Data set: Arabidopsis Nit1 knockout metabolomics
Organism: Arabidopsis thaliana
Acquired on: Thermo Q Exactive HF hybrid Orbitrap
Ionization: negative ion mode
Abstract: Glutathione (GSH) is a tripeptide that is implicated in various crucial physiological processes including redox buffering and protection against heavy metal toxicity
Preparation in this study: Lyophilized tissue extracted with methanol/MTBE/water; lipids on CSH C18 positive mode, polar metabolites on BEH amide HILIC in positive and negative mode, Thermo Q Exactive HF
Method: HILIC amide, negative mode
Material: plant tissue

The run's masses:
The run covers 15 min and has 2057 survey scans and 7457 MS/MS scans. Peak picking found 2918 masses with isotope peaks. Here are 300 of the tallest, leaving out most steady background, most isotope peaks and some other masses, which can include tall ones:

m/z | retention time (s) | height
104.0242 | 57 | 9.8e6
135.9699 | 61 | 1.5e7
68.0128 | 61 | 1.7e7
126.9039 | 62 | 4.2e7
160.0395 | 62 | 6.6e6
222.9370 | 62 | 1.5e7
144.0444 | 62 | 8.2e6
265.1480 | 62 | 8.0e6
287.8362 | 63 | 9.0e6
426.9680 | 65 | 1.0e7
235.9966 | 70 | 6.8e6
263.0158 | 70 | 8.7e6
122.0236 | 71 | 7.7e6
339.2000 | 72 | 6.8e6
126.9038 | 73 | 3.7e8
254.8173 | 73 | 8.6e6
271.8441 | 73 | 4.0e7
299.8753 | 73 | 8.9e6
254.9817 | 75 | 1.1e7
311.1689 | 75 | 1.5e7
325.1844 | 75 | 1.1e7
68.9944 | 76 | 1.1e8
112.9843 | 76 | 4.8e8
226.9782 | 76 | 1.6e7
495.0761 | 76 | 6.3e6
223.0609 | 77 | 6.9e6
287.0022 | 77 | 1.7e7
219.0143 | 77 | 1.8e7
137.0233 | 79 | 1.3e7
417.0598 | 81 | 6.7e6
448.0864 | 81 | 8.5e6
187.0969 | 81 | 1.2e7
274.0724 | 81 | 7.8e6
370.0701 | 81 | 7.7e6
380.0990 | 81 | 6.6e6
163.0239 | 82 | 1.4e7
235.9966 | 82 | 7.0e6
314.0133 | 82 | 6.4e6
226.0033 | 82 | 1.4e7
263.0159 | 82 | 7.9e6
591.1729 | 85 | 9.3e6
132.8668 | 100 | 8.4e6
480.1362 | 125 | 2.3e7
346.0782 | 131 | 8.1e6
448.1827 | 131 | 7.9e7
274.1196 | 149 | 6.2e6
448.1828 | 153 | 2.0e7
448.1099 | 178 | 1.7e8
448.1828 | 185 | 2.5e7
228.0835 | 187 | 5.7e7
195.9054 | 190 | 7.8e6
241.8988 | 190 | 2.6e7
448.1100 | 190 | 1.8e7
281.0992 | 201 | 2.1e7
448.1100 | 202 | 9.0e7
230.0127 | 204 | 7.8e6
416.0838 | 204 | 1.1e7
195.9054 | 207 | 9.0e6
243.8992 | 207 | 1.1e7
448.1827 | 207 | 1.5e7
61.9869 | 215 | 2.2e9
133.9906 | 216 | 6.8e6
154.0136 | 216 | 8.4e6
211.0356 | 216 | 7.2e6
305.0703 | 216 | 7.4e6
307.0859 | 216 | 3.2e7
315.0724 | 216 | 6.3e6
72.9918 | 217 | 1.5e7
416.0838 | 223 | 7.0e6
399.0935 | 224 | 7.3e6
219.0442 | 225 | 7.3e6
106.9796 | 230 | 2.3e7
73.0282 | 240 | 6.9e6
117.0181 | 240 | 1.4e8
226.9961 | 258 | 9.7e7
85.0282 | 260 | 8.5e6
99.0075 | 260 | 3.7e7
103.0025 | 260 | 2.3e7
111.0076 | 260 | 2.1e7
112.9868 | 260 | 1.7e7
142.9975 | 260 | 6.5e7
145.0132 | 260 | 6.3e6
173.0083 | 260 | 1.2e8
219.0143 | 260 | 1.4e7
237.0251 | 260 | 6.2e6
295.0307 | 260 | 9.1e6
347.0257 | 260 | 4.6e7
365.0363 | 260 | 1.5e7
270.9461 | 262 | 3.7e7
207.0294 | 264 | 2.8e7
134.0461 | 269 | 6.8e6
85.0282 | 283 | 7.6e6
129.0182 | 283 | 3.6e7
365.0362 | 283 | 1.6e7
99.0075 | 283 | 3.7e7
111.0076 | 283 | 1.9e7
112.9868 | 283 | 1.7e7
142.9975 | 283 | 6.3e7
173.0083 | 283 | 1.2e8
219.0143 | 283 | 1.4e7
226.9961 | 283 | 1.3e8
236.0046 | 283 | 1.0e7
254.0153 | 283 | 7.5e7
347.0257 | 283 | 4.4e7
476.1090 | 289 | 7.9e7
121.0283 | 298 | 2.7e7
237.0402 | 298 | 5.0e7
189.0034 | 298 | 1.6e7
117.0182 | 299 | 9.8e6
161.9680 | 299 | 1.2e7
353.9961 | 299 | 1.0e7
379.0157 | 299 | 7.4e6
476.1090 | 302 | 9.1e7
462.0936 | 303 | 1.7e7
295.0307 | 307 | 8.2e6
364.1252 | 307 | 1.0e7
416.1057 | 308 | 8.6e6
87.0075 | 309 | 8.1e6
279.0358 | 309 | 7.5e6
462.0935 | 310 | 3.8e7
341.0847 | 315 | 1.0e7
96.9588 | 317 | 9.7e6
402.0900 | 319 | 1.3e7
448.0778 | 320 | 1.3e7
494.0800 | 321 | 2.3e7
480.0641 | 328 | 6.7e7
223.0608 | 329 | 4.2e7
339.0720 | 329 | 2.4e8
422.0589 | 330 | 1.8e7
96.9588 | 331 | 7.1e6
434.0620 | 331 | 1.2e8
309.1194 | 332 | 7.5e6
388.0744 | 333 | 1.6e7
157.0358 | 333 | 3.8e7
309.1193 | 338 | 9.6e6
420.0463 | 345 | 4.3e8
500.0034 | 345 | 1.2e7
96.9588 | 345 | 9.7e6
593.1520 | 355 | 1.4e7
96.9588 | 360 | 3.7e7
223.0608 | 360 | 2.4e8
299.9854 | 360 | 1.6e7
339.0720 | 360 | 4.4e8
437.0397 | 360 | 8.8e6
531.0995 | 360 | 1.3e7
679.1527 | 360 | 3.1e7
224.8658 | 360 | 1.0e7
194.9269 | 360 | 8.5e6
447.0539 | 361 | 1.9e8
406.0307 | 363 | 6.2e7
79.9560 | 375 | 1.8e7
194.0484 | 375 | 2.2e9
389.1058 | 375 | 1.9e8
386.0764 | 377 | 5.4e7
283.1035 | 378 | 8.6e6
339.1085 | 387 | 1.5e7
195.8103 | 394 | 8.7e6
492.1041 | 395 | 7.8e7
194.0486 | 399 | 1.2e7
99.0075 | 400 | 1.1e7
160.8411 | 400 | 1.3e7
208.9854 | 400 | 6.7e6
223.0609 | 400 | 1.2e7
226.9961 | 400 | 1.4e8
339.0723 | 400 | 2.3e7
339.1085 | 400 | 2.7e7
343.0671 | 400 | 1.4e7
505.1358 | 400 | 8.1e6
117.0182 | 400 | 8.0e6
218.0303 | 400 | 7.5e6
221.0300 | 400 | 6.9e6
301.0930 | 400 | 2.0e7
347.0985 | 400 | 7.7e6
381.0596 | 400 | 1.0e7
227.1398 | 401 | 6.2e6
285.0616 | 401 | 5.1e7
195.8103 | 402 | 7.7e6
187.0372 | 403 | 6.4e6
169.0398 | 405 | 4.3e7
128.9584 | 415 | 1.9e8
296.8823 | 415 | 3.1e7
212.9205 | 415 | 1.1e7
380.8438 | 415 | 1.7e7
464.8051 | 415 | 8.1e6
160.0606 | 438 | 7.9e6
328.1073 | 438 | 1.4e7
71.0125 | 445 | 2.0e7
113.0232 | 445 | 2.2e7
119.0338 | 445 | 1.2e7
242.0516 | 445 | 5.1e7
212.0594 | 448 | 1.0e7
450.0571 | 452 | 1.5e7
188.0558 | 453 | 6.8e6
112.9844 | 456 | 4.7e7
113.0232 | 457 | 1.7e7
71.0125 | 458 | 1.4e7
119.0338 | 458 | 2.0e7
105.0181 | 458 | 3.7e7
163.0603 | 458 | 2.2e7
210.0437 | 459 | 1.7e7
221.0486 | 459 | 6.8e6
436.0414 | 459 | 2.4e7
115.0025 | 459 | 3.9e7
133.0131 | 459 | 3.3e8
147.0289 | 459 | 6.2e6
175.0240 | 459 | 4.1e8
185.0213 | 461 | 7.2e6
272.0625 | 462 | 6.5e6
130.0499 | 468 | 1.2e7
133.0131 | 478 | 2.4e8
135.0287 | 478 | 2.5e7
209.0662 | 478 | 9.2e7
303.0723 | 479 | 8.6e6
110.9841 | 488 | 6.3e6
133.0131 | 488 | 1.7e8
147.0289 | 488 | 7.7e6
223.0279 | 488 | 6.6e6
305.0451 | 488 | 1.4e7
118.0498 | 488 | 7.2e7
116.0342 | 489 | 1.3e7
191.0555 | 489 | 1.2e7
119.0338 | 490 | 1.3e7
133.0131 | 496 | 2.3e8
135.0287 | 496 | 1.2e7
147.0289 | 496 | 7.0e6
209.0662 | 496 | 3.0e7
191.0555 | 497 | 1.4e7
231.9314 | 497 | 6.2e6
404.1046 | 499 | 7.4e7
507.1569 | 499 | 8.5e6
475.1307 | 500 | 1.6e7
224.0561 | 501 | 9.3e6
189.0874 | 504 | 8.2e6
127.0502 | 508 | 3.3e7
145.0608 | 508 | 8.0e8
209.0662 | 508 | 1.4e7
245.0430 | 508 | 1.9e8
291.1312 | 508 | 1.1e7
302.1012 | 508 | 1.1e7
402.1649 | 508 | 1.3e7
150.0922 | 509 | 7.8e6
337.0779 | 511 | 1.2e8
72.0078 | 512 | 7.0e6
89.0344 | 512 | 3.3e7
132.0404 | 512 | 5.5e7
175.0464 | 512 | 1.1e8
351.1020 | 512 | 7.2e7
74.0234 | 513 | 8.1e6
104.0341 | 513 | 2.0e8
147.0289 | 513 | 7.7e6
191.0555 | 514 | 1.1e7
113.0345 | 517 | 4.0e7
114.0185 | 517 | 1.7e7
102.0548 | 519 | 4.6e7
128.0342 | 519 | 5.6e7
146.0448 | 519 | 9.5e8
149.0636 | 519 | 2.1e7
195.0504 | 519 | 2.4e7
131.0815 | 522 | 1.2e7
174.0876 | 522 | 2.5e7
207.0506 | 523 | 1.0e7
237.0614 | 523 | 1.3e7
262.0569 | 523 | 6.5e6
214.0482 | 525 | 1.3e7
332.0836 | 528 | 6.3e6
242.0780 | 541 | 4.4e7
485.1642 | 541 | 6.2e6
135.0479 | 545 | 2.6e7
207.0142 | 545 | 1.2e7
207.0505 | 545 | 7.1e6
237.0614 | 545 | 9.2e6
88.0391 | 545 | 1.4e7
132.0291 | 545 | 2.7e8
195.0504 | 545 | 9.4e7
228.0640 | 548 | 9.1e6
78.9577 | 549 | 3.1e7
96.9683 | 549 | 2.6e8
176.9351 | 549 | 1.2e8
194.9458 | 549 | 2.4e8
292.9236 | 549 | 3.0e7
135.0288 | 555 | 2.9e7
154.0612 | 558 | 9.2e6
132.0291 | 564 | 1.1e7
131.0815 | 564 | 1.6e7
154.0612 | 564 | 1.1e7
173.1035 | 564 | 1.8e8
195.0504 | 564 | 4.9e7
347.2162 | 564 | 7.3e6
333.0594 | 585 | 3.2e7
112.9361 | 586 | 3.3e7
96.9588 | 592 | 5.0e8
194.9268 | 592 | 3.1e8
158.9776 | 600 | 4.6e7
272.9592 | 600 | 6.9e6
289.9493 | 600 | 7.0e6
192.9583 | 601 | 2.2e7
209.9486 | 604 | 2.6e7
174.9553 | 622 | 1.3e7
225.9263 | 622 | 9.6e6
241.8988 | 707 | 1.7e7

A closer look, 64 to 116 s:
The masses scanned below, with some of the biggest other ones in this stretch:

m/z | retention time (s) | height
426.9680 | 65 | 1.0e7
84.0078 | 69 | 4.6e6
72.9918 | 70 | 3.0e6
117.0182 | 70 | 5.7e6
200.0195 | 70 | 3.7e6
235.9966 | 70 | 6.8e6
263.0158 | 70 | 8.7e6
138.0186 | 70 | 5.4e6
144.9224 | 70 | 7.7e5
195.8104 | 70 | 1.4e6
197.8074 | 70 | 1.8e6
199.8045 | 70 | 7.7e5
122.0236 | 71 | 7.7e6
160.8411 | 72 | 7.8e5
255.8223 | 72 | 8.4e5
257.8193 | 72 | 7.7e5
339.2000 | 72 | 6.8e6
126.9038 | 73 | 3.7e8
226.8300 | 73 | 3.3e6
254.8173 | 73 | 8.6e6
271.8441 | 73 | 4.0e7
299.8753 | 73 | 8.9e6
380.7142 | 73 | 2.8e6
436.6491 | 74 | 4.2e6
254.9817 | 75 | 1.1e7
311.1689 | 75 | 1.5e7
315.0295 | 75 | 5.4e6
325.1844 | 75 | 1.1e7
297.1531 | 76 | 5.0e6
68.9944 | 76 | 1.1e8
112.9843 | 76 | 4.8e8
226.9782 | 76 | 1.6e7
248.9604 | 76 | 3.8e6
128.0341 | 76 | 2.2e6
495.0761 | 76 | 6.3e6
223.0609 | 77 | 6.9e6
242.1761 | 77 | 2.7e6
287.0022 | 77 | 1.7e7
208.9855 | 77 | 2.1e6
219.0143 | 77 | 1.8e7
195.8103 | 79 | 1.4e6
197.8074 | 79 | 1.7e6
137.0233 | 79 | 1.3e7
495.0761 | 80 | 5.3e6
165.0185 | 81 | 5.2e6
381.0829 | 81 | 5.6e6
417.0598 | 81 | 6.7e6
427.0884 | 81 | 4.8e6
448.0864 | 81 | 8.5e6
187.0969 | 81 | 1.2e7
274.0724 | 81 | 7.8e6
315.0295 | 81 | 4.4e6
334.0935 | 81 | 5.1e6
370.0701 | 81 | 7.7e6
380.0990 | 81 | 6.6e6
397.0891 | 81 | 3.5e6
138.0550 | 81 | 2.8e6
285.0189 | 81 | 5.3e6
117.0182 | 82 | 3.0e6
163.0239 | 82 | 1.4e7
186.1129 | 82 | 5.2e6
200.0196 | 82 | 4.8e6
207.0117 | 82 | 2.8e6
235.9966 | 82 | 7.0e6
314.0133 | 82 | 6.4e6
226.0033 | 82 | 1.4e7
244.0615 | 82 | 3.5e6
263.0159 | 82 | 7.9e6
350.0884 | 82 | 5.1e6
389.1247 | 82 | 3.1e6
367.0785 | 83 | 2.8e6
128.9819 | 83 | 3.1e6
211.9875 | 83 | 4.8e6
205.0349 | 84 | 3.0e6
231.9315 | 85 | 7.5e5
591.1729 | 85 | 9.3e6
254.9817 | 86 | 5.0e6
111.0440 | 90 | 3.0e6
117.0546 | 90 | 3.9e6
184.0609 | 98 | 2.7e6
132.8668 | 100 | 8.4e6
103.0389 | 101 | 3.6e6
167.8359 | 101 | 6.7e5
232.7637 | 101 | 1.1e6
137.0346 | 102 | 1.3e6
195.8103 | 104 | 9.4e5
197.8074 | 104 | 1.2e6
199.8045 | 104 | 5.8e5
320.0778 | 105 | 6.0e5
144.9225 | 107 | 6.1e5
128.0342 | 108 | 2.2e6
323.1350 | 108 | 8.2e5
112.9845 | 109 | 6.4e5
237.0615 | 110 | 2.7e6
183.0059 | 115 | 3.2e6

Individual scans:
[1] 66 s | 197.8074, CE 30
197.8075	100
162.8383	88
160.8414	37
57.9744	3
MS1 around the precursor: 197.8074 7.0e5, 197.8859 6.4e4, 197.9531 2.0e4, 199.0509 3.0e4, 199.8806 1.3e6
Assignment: Likely inorganic or metal-containing ion. This scan alone may not settle the call. Confidence 0.78.

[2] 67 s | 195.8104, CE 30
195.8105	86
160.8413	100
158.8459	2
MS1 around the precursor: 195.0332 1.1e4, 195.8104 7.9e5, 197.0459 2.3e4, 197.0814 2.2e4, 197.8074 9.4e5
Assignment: Likely inorganic or metal-containing ion. This scan alone may not settle the call. Confidence 0.78.

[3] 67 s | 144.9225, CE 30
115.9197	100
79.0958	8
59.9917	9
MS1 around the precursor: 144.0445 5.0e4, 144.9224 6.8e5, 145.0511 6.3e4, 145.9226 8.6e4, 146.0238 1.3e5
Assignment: Likely inorganic or metal-containing ion. This scan alone may not settle the call. Confidence 0.77.

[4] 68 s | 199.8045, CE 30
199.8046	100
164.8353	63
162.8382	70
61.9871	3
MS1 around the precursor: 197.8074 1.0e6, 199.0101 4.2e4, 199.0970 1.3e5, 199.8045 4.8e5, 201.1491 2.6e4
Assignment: Likely inorganic or metal-containing ion. This scan alone may not settle the call. Confidence 0.78.

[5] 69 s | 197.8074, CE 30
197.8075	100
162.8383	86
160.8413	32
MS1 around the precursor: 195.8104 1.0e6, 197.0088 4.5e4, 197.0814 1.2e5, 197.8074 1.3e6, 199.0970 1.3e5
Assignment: Likely inorganic or metal-containing ion. This scan alone may not settle the call. Confidence 0.78.

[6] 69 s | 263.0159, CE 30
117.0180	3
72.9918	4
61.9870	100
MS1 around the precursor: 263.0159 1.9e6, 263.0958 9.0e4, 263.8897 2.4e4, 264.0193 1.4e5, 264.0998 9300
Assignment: Likely inorganic or metal-containing ion. This scan alone may not settle the call. Confidence 0.78.

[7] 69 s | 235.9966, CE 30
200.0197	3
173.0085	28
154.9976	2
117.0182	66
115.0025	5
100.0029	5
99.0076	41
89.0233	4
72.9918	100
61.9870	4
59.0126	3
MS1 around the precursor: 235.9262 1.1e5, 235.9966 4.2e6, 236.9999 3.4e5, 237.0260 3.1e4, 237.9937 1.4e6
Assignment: Ion formula probably C7H7ClNO6-. Confidence 0.66.
Peaks:
173.0085: C6H5O6- (loss of CH2ClN)
117.0182: C4H5O4-
115.0025: C4H3O4-
100.0029: C3H2NO3-
99.0076: C4H3O3-
72.9918: C2HO3-

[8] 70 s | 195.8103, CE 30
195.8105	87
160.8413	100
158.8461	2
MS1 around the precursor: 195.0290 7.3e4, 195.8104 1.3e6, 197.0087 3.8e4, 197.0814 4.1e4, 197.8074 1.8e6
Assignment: Likely inorganic or metal-containing ion. This scan alone may not settle the call. Confidence 0.78.

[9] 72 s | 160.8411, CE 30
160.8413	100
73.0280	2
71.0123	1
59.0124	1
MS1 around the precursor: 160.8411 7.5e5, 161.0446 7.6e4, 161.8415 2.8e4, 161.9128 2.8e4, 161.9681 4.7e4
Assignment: Likely inorganic or metal-containing ion. This scan alone may not settle the call. Confidence 0.77.

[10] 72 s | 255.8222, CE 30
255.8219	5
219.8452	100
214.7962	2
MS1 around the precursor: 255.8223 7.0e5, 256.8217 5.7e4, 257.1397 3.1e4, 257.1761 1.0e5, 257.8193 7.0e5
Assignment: Likely inorganic or metal-containing ion. This scan alone may not settle the call. Confidence 0.78.

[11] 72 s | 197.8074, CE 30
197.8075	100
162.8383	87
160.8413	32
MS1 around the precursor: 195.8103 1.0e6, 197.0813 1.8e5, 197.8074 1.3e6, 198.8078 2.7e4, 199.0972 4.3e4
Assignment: Likely inorganic or metal-containing ion. This scan alone may not settle the call. Confidence 0.78.

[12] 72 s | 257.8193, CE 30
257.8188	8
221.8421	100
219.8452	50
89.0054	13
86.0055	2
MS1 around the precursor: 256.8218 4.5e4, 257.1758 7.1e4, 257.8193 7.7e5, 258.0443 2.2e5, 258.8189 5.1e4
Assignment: Likely inorganic or metal-containing ion. Confidence 0.80.

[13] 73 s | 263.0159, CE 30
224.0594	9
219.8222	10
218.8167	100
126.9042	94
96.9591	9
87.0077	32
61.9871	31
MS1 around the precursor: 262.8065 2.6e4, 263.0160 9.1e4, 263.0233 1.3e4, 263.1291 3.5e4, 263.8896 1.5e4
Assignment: Appears at about the same time as scan 7, and the two masses fit one molecule, C7H7NO6, as [M+Cl]- there and [M+NO3]- here. Going by this scan only: Likely inorganic or metal-containing ion. Confidence 0.80.

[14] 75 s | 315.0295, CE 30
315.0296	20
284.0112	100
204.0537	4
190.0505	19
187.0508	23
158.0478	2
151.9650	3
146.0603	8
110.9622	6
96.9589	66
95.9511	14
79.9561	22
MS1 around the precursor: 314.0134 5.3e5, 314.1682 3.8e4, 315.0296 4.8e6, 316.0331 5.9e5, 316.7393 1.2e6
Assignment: Ion formula probably C11H11N2O7S-. Confidence 0.66.
Peaks:
315.0296: C11H11N2O7S- (precursor)
190.0505: C10H8NO3-
187.0508: C10H7N2O2-
146.0603: C9H8NO-
96.9589: HO4S-

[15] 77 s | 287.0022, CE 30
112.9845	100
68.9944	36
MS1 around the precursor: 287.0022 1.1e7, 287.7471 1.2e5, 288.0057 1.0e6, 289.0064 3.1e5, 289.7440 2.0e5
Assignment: [M+CF3COO]- of C6H6O6; best candidate, uncertain: Dehydroascorbic acid, O=C1OC(C(O)CO)C(=O)C1=O. Another ion of the same compound would help confirm this. Confidence 0.66.
Peaks:
112.9845: C2F3O2-
68.9944: CF3-

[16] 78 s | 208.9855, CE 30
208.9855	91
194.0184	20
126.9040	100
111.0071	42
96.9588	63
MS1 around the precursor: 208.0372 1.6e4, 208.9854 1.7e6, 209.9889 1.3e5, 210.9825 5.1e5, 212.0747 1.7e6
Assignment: Ion formula probably C6H6ClO6-. Another ion of the same compound would help confirm this.

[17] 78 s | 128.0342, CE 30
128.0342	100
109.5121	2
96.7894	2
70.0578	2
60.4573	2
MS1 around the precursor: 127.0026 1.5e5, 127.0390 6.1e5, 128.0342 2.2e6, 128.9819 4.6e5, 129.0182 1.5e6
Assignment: Ion formula probably C5H6NO3-. This scan alone may not settle the call.

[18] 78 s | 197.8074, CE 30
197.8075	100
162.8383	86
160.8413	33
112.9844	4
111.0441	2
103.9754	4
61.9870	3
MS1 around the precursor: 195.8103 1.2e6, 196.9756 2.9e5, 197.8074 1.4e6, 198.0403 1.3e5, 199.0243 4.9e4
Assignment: Likely inorganic or metal-containing ion. This scan alone may not settle the call. Confidence 0.78.

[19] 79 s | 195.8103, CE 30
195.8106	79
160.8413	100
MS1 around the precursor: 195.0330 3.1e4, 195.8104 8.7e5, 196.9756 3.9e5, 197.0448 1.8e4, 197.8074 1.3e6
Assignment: Likely inorganic or metal-containing ion. Confidence 0.80.

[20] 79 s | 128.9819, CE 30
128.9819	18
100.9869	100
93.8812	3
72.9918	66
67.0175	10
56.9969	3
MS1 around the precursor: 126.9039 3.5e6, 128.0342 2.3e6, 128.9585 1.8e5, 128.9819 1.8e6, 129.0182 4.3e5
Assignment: C4HO5-; most likely C4H2O5 as [M-H]-. No structure assigned. Confidence 0.76.
Peaks:
128.9819: C4HO5- (precursor)
100.9869: C3HO4- (loss of CO)
72.9918: C2HO3- (loss of C2O2)

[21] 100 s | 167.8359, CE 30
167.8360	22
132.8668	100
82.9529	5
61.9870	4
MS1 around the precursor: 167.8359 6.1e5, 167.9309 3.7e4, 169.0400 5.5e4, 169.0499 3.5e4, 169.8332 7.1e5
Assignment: Likely inorganic or metal-containing ion. This scan alone may not settle the call. Confidence 0.78.

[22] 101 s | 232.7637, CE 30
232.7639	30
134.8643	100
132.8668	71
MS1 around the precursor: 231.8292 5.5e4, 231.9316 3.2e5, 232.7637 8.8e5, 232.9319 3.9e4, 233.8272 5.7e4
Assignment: Likely inorganic or metal-containing ion. This scan alone may not settle the call. Confidence 0.78.

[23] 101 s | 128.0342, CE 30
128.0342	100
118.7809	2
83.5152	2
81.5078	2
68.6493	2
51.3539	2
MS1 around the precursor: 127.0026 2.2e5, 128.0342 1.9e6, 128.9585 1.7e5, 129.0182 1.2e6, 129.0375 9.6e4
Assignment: Ion formula probably C5H6NO3-. This scan alone may not settle the call.

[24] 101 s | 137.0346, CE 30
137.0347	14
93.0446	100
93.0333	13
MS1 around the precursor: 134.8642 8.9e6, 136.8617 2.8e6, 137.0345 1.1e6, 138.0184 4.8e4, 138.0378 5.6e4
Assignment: C6H5N2O2-; most likely C6H6N2O2 as [M-H]-. No structure assigned. This scan alone may not settle the call. Confidence 0.84. The spectrum may be mixed.
Peaks:
137.0347: C6H5N2O2- (precursor)
93.0446: C5H5N2- (loss of CO2)
Possible structures for C6H6N2O2 [M-H]- (probability):
6-aminonicotinic acid, Nc1ccc(C(=O)O)cn1 (0.06)
1H-1,4-diazepine-2-carboxylic acid, O=C(O)C1=CN=CC=CN1 (0.03)
Urocanic acid, O=C(O)C=Cc1cnc[nH]1 (0.03)
2-aminonicotinic acid, Nc1ncccc1C(=O)O (0.03)
other (0.85)

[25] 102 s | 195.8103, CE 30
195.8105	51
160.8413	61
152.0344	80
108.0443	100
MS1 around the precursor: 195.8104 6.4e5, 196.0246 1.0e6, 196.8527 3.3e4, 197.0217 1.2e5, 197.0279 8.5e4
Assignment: Likely inorganic or metal-containing ion. This scan alone may not settle the call. Confidence 0.78. The spectrum may be mixed.

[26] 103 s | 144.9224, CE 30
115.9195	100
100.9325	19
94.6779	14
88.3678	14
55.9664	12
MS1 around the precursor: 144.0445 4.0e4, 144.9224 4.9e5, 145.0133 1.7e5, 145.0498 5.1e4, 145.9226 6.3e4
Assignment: Likely inorganic or metal-containing ion. This scan alone may not settle the call. Confidence 0.66.

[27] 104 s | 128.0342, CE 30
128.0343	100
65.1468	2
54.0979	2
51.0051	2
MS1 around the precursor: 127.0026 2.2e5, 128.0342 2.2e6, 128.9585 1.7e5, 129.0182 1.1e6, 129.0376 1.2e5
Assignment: Ion formula probably C5H6NO3-. This scan alone may not settle the call.

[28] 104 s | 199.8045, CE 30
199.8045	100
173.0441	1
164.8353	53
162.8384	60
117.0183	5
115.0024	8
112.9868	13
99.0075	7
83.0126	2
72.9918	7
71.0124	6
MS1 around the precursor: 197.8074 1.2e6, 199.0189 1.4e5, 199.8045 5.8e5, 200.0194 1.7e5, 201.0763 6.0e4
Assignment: Likely inorganic or metal-containing ion. Confidence 0.80.

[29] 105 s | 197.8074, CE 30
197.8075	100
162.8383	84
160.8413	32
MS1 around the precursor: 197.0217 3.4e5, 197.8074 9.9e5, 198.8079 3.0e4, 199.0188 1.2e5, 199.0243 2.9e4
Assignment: Likely inorganic or metal-containing ion. This scan alone may not settle the call. Confidence 0.78.

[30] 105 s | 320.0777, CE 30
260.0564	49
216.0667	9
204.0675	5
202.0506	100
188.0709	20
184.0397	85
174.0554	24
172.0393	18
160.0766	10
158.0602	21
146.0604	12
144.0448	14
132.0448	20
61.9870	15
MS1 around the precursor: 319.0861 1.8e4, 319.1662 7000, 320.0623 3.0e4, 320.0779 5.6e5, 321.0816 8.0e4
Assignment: Ion formula probably C15H14NO7-. Confidence 0.75.
Peaks:
202.0506: C11H8NO3-
188.0709: C11H10NO2-
184.0397: C11H6NO2-
174.0554: C10H8NO2-
172.0393: C10H6NO2-
158.0602: C10H8NO-
146.0604: C9H8NO-
144.0448: C9H6NO-
132.0448: C8H6NO-

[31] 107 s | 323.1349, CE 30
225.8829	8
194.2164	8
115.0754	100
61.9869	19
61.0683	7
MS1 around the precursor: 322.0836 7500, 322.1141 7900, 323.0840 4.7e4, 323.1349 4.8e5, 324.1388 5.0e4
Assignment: Ion formula probably C13H23O9-. Confidence 0.81.
Peaks:
115.0754: C6H11O2-

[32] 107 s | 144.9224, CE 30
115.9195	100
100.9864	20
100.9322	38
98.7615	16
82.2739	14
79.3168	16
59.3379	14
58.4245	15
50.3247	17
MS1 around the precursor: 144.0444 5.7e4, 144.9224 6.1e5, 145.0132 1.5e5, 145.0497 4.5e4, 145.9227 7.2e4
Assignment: Likely inorganic or metal-containing ion. This scan alone may not settle the call. Confidence 0.71.

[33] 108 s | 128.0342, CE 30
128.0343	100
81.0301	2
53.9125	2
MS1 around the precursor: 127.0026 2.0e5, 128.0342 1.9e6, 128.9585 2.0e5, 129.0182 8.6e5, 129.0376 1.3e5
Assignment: Ion formula probably C5H6NO3-. This scan alone may not settle the call.

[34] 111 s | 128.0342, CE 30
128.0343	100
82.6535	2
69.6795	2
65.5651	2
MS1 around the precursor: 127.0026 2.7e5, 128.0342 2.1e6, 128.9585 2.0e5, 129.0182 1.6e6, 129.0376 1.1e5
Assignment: Ion formula C5H6NO3-; adduct and structure open. This scan alone may not settle the call.

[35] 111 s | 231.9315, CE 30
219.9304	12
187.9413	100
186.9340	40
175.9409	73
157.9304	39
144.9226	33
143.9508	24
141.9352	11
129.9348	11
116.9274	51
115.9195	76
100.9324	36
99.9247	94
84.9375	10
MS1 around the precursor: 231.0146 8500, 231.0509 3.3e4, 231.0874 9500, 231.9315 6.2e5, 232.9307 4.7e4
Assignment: Likely inorganic or metal-containing ion. Confidence 0.80.

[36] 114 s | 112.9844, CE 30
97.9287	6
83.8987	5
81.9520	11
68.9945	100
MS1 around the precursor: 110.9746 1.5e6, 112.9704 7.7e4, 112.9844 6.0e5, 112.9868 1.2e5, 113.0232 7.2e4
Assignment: [M-H]- of C2HF3O2, probably Trifluoroacetic acid, O=C(O)C(F)(F)F. Confidence 0.82. Likely class: Carboxylic acids and derivatives.
Peaks:
68.9945: CF3- (loss of CO2)
Possible structures for C2HF3O2 [M-H]- (probability):
Trifluoroacetic acid, O=C(O)C(F)(F)F (0.82)
other (0.18)

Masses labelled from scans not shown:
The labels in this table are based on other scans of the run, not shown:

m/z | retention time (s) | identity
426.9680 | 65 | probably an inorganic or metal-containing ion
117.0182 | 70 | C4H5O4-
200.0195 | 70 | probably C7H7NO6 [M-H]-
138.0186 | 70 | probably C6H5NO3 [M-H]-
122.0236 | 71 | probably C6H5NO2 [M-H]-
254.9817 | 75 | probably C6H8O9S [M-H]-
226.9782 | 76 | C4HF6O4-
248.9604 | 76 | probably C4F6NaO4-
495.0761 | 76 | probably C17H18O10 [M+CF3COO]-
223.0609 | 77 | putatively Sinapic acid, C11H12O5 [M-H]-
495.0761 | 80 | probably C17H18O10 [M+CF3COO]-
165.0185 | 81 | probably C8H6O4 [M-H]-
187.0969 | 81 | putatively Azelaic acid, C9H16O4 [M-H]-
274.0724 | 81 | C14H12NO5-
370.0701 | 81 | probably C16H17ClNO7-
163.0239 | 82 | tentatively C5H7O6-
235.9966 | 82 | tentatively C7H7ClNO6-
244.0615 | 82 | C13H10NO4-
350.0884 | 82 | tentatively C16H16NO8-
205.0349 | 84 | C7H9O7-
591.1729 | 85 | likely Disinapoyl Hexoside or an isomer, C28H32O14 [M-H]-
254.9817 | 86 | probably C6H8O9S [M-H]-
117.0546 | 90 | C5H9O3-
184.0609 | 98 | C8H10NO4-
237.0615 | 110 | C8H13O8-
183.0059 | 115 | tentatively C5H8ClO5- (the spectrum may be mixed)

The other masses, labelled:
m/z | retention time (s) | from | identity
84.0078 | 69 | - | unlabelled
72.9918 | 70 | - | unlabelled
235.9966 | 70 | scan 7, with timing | probably [M+Cl]- of the molecule that gives 200.0195 (C7H7NO6)
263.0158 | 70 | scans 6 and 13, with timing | probably [M+NO3]- of the molecule that gives 200.0195 (C7H7NO6)
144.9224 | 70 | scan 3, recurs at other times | probably an inorganic or metal-containing ion (perhaps background, or a peak's tail)
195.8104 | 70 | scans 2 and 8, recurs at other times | probably an inorganic or metal-containing ion (perhaps background, or a peak's tail)
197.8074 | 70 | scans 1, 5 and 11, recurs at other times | probably an inorganic or metal-containing ion (perhaps background, or a peak's tail)
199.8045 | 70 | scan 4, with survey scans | probably an isotope peak of 197.8074
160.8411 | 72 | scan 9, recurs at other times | probably an inorganic or metal-containing ion (perhaps background, or a peak's tail)
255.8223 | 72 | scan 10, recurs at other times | probably an inorganic or metal-containing ion (perhaps background, or a peak's tail)
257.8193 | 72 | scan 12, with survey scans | probably an isotope peak of 255.8223
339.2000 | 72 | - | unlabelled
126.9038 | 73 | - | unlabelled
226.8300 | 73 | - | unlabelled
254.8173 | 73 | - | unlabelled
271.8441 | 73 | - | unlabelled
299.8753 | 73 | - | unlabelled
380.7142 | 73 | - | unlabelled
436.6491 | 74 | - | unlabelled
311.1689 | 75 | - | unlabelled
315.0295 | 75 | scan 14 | tentatively C11H11N2O7S-
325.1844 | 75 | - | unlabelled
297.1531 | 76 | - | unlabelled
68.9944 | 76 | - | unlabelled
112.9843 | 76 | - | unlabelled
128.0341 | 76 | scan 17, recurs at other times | tentatively C5H6NO3- (perhaps background, or a peak's tail)
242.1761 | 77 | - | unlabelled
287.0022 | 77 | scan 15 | tentatively Dehydroascorbic acid, C6H6O6 [M+CF3COO]-
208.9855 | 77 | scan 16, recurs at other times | tentatively C6H6ClO6- (perhaps background, or a peak's tail)
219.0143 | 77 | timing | probably [M+HCOO]- of the molecule that gives 287.0022 (tentatively Dehydroascorbic acid)
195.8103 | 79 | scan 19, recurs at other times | probably an inorganic or metal-containing ion (perhaps background, or a peak's tail)
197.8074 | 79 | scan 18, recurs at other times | probably an inorganic or metal-containing ion (perhaps background, or a peak's tail)
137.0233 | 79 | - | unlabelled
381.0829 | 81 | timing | probably [M-H]- of the molecule that gives 495.0761 (C17H18O10)
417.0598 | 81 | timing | probably [M+Cl]- of the molecule that gives 495.0761 (C17H18O10)
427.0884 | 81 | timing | probably [M+HCOO]- of the molecule that gives 495.0761 (C17H18O10)
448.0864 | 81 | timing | probably [M+CF3COO]- of the molecule that gives 370.0701 (C16H17NO7)
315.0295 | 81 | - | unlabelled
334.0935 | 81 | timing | probably [M-H]- of the molecule that gives 370.0701 (C16H17NO7)
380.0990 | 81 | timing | probably [M+HCOO]- of the molecule that gives 370.0701 (C16H17NO7)
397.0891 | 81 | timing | probably [M+NO3]- of the molecule that gives 370.0701 (C16H17NO7)
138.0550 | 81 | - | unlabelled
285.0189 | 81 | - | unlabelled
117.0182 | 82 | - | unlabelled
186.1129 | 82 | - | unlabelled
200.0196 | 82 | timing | probably [M-H]- of the molecule that gives 235.9966 (tentatively C7H7NO6)
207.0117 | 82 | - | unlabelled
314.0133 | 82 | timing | probably [M+CF3COO]- of the molecule that gives 235.9966 (tentatively C7H7NO6)
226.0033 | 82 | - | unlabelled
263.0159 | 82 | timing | probably [M+NO3]- of the molecule that gives 235.9966 (tentatively C7H7NO6)
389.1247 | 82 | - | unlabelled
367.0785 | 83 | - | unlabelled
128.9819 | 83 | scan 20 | probably C4H2O5 [M-H]-
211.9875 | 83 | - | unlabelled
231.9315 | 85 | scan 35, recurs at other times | probably an inorganic or metal-containing ion (perhaps background, or a peak's tail)
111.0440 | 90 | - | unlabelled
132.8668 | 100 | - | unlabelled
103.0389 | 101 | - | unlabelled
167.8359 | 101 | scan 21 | probably an inorganic or metal-containing ion
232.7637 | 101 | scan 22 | probably an inorganic or metal-containing ion
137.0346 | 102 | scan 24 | probably C6H6N2O2 [M-H]- (the spectrum may be mixed)
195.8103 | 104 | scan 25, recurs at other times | probably an inorganic or metal-containing ion (perhaps background, or a peak's tail)
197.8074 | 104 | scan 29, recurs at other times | probably an inorganic or metal-containing ion (perhaps background, or a peak's tail)
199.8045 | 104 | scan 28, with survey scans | probably an isotope peak of 197.8074
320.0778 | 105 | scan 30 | tentatively C15H14NO7-
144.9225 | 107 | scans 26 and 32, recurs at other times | probably an inorganic or metal-containing ion (perhaps background, or a peak's tail)
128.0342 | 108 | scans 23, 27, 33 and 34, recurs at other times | tentatively C5H6NO3- (perhaps background, or a peak's tail)
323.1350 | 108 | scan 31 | tentatively C13H23O9-
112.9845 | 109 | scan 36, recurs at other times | likely Trifluoroacetic acid, C2HF3O2 [M-H]-, usually a lab contaminant (perhaps background, or a peak's tail)

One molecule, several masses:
- At 70 s, 3 masses probably come from one molecule, C7H7NO6: 200.0195 [M-H]-, 235.9966 [M+Cl]- and 263.0158 [M+NO3]-.
- At 77 s, 2 masses probably come from one molecule, tentatively Dehydroascorbic acid (C6H6O6): 287.0022 [M+CF3COO]- and 219.0143 [M+HCOO]-.
- At 80 s, 4 masses probably come from one molecule, C17H18O10: 495.0761 [M+CF3COO]-, 381.0829 [M-H]-, 427.0884 [M+HCOO]- and 417.0598 [M+Cl]-.
- At 81 s, 5 masses probably come from one molecule, C16H17NO7: 370.0701 [M+Cl]-, 334.0935 [M-H]-, 380.0990 [M+HCOO]-, 397.0891 [M+NO3]- and 448.0864 [M+CF3COO]-.
- At 82 s, 4 masses probably come from one molecule, C7H7NO6: 235.9966 [M+Cl]-, 200.0196 [M-H]-, 263.0159 [M+NO3]- and 314.0133 [M+CF3COO]-.